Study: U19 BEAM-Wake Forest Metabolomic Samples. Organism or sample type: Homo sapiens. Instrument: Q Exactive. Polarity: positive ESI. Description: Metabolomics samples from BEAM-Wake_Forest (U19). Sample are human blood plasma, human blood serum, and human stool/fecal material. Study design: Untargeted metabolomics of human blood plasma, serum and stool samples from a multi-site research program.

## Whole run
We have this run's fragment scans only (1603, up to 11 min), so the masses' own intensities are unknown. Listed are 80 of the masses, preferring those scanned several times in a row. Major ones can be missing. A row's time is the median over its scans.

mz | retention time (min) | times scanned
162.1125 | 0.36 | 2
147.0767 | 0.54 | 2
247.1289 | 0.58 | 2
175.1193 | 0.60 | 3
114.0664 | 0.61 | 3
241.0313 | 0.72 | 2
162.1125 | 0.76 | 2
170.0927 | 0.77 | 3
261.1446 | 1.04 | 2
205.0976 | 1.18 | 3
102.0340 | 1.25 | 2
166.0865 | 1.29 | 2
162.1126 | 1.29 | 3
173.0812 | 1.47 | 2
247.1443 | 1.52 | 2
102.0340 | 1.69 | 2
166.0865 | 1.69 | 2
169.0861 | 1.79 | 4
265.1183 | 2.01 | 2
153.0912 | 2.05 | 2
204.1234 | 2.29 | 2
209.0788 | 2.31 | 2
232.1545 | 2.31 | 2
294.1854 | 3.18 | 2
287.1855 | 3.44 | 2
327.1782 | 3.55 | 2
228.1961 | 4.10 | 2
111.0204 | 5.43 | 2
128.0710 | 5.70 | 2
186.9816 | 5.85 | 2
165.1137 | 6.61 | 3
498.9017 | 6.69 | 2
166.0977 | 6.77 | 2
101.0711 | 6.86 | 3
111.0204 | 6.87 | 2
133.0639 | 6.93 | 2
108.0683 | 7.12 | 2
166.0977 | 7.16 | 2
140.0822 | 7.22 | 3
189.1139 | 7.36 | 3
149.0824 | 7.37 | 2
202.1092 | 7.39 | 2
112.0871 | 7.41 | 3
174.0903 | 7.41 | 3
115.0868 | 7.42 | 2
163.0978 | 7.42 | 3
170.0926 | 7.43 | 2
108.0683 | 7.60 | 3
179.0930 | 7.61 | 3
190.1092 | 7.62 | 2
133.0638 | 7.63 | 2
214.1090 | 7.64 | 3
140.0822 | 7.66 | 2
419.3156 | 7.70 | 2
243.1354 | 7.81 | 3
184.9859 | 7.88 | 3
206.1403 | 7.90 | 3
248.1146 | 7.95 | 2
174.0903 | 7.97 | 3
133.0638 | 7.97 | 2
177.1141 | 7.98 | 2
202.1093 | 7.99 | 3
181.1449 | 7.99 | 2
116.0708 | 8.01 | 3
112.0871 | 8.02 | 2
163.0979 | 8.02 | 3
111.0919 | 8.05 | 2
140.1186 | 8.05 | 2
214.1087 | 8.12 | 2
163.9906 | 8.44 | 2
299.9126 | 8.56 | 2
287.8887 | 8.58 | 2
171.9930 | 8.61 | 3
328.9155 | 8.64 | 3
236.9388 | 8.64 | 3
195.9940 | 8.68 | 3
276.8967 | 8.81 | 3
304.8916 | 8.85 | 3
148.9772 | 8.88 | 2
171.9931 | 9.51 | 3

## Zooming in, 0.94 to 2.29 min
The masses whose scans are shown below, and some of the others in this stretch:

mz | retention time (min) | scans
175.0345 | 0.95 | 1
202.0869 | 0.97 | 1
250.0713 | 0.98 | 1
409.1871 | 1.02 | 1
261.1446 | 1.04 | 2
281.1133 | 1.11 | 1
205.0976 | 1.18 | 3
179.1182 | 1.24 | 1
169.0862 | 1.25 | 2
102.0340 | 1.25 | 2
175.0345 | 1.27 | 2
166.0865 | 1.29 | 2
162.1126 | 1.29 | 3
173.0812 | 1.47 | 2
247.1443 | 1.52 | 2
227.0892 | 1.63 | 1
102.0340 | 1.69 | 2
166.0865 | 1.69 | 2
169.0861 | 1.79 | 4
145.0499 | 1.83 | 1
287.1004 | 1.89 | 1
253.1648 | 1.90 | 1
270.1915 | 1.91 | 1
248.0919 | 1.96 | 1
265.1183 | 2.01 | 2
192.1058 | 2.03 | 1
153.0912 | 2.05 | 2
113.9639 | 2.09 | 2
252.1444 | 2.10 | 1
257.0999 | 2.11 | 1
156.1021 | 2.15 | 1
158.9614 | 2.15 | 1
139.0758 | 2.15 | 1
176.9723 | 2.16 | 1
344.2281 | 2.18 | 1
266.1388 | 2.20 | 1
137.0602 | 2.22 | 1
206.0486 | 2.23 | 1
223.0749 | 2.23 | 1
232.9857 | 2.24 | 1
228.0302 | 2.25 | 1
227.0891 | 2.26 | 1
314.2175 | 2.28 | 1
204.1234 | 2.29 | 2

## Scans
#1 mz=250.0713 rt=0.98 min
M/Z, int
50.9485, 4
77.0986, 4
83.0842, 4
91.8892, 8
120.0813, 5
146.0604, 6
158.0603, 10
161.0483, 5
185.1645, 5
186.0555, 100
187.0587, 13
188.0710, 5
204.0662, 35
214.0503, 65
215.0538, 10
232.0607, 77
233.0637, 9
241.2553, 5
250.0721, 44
Ion C12H12NO5+, likely [M+H]+ of C12H11NO5; structure open. Confidence 0.96.
Annotated peaks:
120.0813: C8H10N+
146.0604: C9H8NO+
158.0603: C10H8NO+ loss of C2H4O4
186.0555: C11H8NO2+ loss of CH2O2 + H2O
188.0710: C11H10NO2+ loss of CH2O3
204.0662: C11H10NO3+ loss of CH2O2
214.0503: C12H8NO3+ loss of 2 H2O
232.0607: C12H10NO4+ loss of H2O
250.0721: C12H12NO5+ precursor
Possible structures for C12H11NO5 [M+H]+ (probability):
2,3-dihydroxy-3-(4-oxo-1H-quinolin-8-yl)propanoic acid, O=C(O)C(O)C(O)c1cccc2c(=O)cc[nH]c12 (28%)
other (72%)

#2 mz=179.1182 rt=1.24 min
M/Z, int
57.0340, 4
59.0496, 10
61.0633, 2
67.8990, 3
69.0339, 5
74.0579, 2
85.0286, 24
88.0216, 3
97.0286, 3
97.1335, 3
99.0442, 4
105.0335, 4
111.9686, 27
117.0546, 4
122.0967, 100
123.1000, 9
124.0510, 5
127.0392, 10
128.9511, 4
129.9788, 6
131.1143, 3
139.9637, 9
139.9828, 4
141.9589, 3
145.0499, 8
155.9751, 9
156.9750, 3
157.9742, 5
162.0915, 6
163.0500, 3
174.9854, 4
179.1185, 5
Ion formula C10H15N2O+; adduct and structure open. Confidence 1.00. Class: Benzene and substituted derivatives.
Annotated peaks:
59.0496: C3H7O+
69.0339: C4H5O+
105.0335: C7H5O+ loss of C3H10N2
122.0967: C8H12N+ loss of C2H3NO
162.0915: C10H12NO+ loss of NH3
179.1185: C10H15N2O+ precursor

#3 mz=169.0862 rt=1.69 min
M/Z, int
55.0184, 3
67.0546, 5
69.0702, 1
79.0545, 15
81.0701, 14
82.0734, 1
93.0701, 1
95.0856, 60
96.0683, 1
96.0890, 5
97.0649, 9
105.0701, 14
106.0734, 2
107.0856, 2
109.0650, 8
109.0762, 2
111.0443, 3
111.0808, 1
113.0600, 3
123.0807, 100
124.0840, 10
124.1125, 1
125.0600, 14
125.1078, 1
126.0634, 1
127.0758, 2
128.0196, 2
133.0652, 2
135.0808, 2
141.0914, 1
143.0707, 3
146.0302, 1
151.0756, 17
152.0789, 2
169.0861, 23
Ion formula C9H13O3+; adduct and structure open. Confidence 1.00.
Annotated peaks:
67.0546: C5H7+
79.0545: C6H7+ loss of C3H6O3
81.0701: C6H9+ loss of C3H4O3
95.0856: C7H11+ loss of C2H2O3
97.0649: C6H9O+ loss of C3H4O2
105.0701: C8H9+ loss of CH2O2 + H2O
109.0650: C7H9O+ loss of C2H4O2
123.0807: C8H11O+ loss of CH2O2
125.0600: C7H9O2+ loss of C2H4O
151.0756: C9H11O2+ loss of H2O
169.0861: C9H13O3+ precursor

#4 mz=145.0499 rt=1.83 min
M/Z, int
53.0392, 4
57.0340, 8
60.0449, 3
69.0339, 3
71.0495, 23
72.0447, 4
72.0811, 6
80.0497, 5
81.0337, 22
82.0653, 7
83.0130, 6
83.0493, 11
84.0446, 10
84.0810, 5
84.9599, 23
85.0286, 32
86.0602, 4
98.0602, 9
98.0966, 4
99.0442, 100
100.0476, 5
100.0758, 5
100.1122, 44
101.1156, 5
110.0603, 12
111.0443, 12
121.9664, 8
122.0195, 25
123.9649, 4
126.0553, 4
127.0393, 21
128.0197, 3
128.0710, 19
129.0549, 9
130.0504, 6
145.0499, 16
Ion formula C6H9O4+; adduct and structure open. Confidence 1.00.
Annotated peaks:
57.0340: C3H5O+ loss of C3H4O3
71.0495: C4H7O+ loss of C2H2O3
81.0337: C5H5O+ loss of CH2O2 + H2O
83.0130: C4H3O2+ loss of C2H6O2
83.0493: C5H7O+ loss of CH2O3
85.0286: C4H5O2+ loss of C2H4O2
99.0442: C5H7O2+ loss of CH2O2
127.0393: C6H7O3+ loss of H2O
145.0499: C6H9O4+ precursor

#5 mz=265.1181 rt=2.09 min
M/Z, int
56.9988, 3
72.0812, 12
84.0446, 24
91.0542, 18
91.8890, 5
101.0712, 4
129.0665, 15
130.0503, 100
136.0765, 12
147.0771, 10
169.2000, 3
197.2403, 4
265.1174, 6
Level 2: Phenylacetylglutamine | C13H16N2O4 | [M+H]+ | N=C(O)CCC(N=C(O)Cc1ccccc1)C(=O)O. Compound class: Organic acids and derivatives > Carboxylic acids and derivatives.
Annotated peaks:
84.0446: C4H6NO+
91.0542: C7H7+ benzyl/tropylium
101.0712: C4H9N2O+
129.0665: C5H9N2O2+
130.0503: C5H8NO3+ (*C(CCC(=N)O)C(=O)O)
136.0765: C8H10NO+ (*N=C(O)Cc1ccccc1)
147.0771: C5H11N2O3+
265.1174: C13H17N2O4+ precursor

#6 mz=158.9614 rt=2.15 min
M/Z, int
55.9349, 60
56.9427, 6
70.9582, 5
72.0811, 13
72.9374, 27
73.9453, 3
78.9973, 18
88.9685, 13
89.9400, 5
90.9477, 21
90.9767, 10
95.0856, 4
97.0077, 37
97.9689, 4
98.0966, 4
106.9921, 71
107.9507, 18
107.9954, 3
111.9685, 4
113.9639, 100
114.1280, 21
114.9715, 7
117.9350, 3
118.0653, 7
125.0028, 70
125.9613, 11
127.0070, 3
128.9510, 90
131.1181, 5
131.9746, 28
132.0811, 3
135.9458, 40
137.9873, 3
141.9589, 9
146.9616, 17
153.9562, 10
Reads as salt cluster ion. Confidence 0.80.

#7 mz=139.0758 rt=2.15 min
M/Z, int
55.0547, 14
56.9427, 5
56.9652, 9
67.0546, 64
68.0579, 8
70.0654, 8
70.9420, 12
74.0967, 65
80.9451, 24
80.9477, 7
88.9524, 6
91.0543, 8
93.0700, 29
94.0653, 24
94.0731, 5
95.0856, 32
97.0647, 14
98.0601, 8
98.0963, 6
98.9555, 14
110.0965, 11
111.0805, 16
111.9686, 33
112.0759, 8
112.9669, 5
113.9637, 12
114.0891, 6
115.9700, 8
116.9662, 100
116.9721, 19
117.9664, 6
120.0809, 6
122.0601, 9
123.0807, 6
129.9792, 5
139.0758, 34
Best ion formula, uncertain: C8H11O2+. A better scan would help confirm this.

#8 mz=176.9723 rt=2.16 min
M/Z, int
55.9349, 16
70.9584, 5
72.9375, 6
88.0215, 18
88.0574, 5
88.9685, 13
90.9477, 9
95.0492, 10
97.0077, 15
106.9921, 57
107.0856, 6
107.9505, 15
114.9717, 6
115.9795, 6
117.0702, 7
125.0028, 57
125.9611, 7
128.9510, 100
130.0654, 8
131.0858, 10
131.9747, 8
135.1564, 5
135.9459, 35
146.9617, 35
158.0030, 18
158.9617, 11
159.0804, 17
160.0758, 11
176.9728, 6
Reads as inorganic or metal-containing ion. Confidence 0.80.

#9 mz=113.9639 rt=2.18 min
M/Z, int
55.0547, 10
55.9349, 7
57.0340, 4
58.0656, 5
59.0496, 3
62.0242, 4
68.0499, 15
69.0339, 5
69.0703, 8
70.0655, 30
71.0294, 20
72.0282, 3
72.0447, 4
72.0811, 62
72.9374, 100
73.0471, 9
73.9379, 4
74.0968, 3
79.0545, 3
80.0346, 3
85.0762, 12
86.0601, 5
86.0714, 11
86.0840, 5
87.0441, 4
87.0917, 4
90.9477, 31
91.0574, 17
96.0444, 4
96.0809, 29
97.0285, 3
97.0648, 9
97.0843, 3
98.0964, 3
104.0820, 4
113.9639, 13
Reads as iron adduct ion (FeC2H4NO+). A better scan would help confirm this. Confidence 0.95.

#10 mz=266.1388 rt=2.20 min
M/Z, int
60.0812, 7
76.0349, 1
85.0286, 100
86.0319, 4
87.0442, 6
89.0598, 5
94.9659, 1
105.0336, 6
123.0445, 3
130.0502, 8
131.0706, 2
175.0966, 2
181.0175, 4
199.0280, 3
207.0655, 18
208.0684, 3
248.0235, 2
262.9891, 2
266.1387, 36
Formula C14H20NO4, ion [M]+. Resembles Benzoyl-carnitine (C[N+](C)(C)CC(CC(=O)O)OC(=O)c1ccccc1) but not peak for peak; possibly an isomer. Belongs to Benzene and substituted derivatives.
Annotated peaks:
60.0812: C3H10N+
85.0286: C4H5O2+
105.0336: C7H5O+
123.0445: C7H7O2+
207.0655: C11H11O4+ loss of C3H9N
266.1387: C14H20NO4+ precursor

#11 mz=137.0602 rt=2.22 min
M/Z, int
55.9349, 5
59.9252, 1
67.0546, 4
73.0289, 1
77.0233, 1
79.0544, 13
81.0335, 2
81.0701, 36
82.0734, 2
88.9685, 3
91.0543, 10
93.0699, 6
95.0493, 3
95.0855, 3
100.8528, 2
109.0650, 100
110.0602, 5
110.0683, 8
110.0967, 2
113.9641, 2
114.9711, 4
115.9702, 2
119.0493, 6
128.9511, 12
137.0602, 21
Ion formula C8H9O2+; adduct and structure open. Confidence 1.00.
Annotated peaks:
67.0546: C5H7+ loss of C3H2O2
79.0544: C6H7+ loss of C2H2O2
81.0701: C6H9+ loss of C2O2
91.0543: C7H7+ loss of CH2O2
93.0699: C7H9+ loss of CO2
109.0650: C7H9O+ loss of CO
119.0493: C8H7O+ loss of H2O
137.0602: C8H9O2+ precursor

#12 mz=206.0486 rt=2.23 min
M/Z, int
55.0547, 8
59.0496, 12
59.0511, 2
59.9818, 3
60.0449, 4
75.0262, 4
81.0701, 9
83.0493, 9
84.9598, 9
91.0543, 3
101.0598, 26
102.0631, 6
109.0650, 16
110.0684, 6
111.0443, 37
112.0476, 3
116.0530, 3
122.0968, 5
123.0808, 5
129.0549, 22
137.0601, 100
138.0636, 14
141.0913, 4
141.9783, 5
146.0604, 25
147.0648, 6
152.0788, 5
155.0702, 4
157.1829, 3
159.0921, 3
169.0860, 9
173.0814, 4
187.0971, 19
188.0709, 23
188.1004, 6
Low-mass fragments fit 129.0549 C6H9O3+, 111.0443 C6H7O2+, 109.0650 C7H9O+, 101.0598 C5H9O2+, 83.0493 C5H7O+, 81.0701 C6H9+, 59.0496 C3H7O+, 55.0547 C4H7+.

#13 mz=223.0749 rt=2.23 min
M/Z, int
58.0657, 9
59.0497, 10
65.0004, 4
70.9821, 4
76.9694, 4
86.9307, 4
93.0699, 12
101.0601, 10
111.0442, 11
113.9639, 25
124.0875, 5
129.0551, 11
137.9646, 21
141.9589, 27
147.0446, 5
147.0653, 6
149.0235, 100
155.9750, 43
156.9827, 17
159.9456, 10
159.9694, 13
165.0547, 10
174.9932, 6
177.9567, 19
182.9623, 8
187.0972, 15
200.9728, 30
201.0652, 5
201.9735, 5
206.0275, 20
Neutral losses: HCl to 187.0972. Low-mass fragments fit 147.0653 C6H11O4+, 129.0551 C6H9O3+, 101.0601 C5H9O2+, 93.0699 C7H9+, 59.0497 C3H7O+, 58.0657 C3H8N+.

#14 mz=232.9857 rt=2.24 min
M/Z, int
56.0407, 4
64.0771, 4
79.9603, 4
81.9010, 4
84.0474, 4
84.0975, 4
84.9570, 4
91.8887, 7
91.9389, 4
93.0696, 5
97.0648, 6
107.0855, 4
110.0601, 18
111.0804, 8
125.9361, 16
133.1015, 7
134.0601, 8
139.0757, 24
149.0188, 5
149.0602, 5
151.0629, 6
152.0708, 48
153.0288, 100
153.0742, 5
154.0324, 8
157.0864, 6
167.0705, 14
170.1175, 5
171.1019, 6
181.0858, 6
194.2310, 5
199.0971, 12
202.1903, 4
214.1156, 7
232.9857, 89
Neutral losses: SO3 to 153.0288.

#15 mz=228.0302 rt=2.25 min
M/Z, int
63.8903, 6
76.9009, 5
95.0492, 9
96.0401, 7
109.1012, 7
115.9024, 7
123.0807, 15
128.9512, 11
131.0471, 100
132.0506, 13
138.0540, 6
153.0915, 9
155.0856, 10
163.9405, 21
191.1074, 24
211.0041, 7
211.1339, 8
Unassigned.

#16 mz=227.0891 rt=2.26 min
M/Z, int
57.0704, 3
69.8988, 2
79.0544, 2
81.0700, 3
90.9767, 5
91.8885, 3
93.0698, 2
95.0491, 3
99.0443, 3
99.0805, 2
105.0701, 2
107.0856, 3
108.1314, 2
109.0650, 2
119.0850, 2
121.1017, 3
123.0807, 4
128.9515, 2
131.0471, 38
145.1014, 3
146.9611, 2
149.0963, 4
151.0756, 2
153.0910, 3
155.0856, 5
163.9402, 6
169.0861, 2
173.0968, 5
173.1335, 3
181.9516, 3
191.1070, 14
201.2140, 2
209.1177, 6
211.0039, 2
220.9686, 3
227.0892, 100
Ion C9H16NaO5+, likely [M+Na]+ of C9H16O5; structure open. This ion alone may not settle the call. Confidence 0.92.
Annotated peaks:
57.0704: C4H9+
79.0544: C6H7+
81.0700: C6H9+
93.0698: C7H9+
95.0491: C6H7O+
99.0443: C5H7O2+
99.0805: C6H11O+
105.0701: C8H9+
107.0856: C8H11+
109.0650: C7H9O+
119.0850: C9H11+
123.0807: C8H11O+
151.0756: C9H11O2+
153.0910: C9H13O2+
169.0861: C9H13O3+
227.0892: C9H16NaO5+ precursor

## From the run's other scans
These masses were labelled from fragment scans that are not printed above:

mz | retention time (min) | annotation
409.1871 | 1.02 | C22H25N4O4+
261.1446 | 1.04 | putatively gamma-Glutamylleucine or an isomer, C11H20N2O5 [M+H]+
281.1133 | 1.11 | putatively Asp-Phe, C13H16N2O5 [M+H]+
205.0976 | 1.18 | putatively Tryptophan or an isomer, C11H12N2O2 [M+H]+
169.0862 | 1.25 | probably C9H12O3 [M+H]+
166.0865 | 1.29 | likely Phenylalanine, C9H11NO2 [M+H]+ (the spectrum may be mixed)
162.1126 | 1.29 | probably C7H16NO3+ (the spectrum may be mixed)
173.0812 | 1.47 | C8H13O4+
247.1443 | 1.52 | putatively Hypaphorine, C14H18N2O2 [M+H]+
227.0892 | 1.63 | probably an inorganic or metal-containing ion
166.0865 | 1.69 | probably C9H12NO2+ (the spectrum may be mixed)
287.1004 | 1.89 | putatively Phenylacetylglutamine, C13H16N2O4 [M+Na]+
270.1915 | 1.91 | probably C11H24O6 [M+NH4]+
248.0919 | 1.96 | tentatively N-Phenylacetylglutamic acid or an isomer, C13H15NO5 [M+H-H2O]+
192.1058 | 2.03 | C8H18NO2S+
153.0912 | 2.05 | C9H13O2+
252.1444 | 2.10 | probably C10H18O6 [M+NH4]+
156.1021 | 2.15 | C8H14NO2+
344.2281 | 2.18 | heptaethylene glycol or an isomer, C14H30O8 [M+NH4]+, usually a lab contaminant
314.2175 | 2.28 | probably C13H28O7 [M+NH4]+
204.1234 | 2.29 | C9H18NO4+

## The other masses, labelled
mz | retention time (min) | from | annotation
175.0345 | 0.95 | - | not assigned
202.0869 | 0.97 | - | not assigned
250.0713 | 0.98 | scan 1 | probably C12H11NO5 [M+H]+
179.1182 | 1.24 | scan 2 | C10H15N2O+
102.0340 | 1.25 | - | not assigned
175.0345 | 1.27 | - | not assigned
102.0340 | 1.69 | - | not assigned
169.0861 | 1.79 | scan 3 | C9H13O3+
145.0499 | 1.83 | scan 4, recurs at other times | C6H9O4+ (perhaps background, or a peak's tail)
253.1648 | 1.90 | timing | probably [M+H]+ of the molecule that gives 270.1915 (C11H24O6)
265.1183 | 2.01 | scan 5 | putatively Phenylacetylglutamine, C13H16N2O4 [M+H]+
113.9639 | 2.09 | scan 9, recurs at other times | probably an iron adduct ion (perhaps background, or a peak's tail)
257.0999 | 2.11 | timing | probably [M+Na]+ of the molecule that gives 252.1444 (C10H18O6)
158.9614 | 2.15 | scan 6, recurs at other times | probably a salt cluster ion (perhaps background, or a peak's tail)
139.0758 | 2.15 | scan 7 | tentatively C8H11O2+
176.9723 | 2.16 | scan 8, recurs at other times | probably an inorganic or metal-containing ion (perhaps background, or a peak's tail)
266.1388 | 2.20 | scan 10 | tentatively Benzoyl-carnitine or an isomer, C14H20NO4 [M]+
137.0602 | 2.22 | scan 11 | C8H9O2+
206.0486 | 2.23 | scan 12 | not assigned
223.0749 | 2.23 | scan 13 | not assigned
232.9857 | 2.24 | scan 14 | not assigned
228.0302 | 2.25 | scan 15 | not assigned
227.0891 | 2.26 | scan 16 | probably C9H16O5 [M+Na]+

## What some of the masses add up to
- At 1.91 min, 2 masses probably come from one molecule, C11H24O6: 270.1915 [M+NH4]+ and 253.1648 [M+H]+.
- At 2.10 min, 2 masses probably come from one molecule, C10H18O6: 252.1444 [M+NH4]+ and 257.0999 [M+Na]+.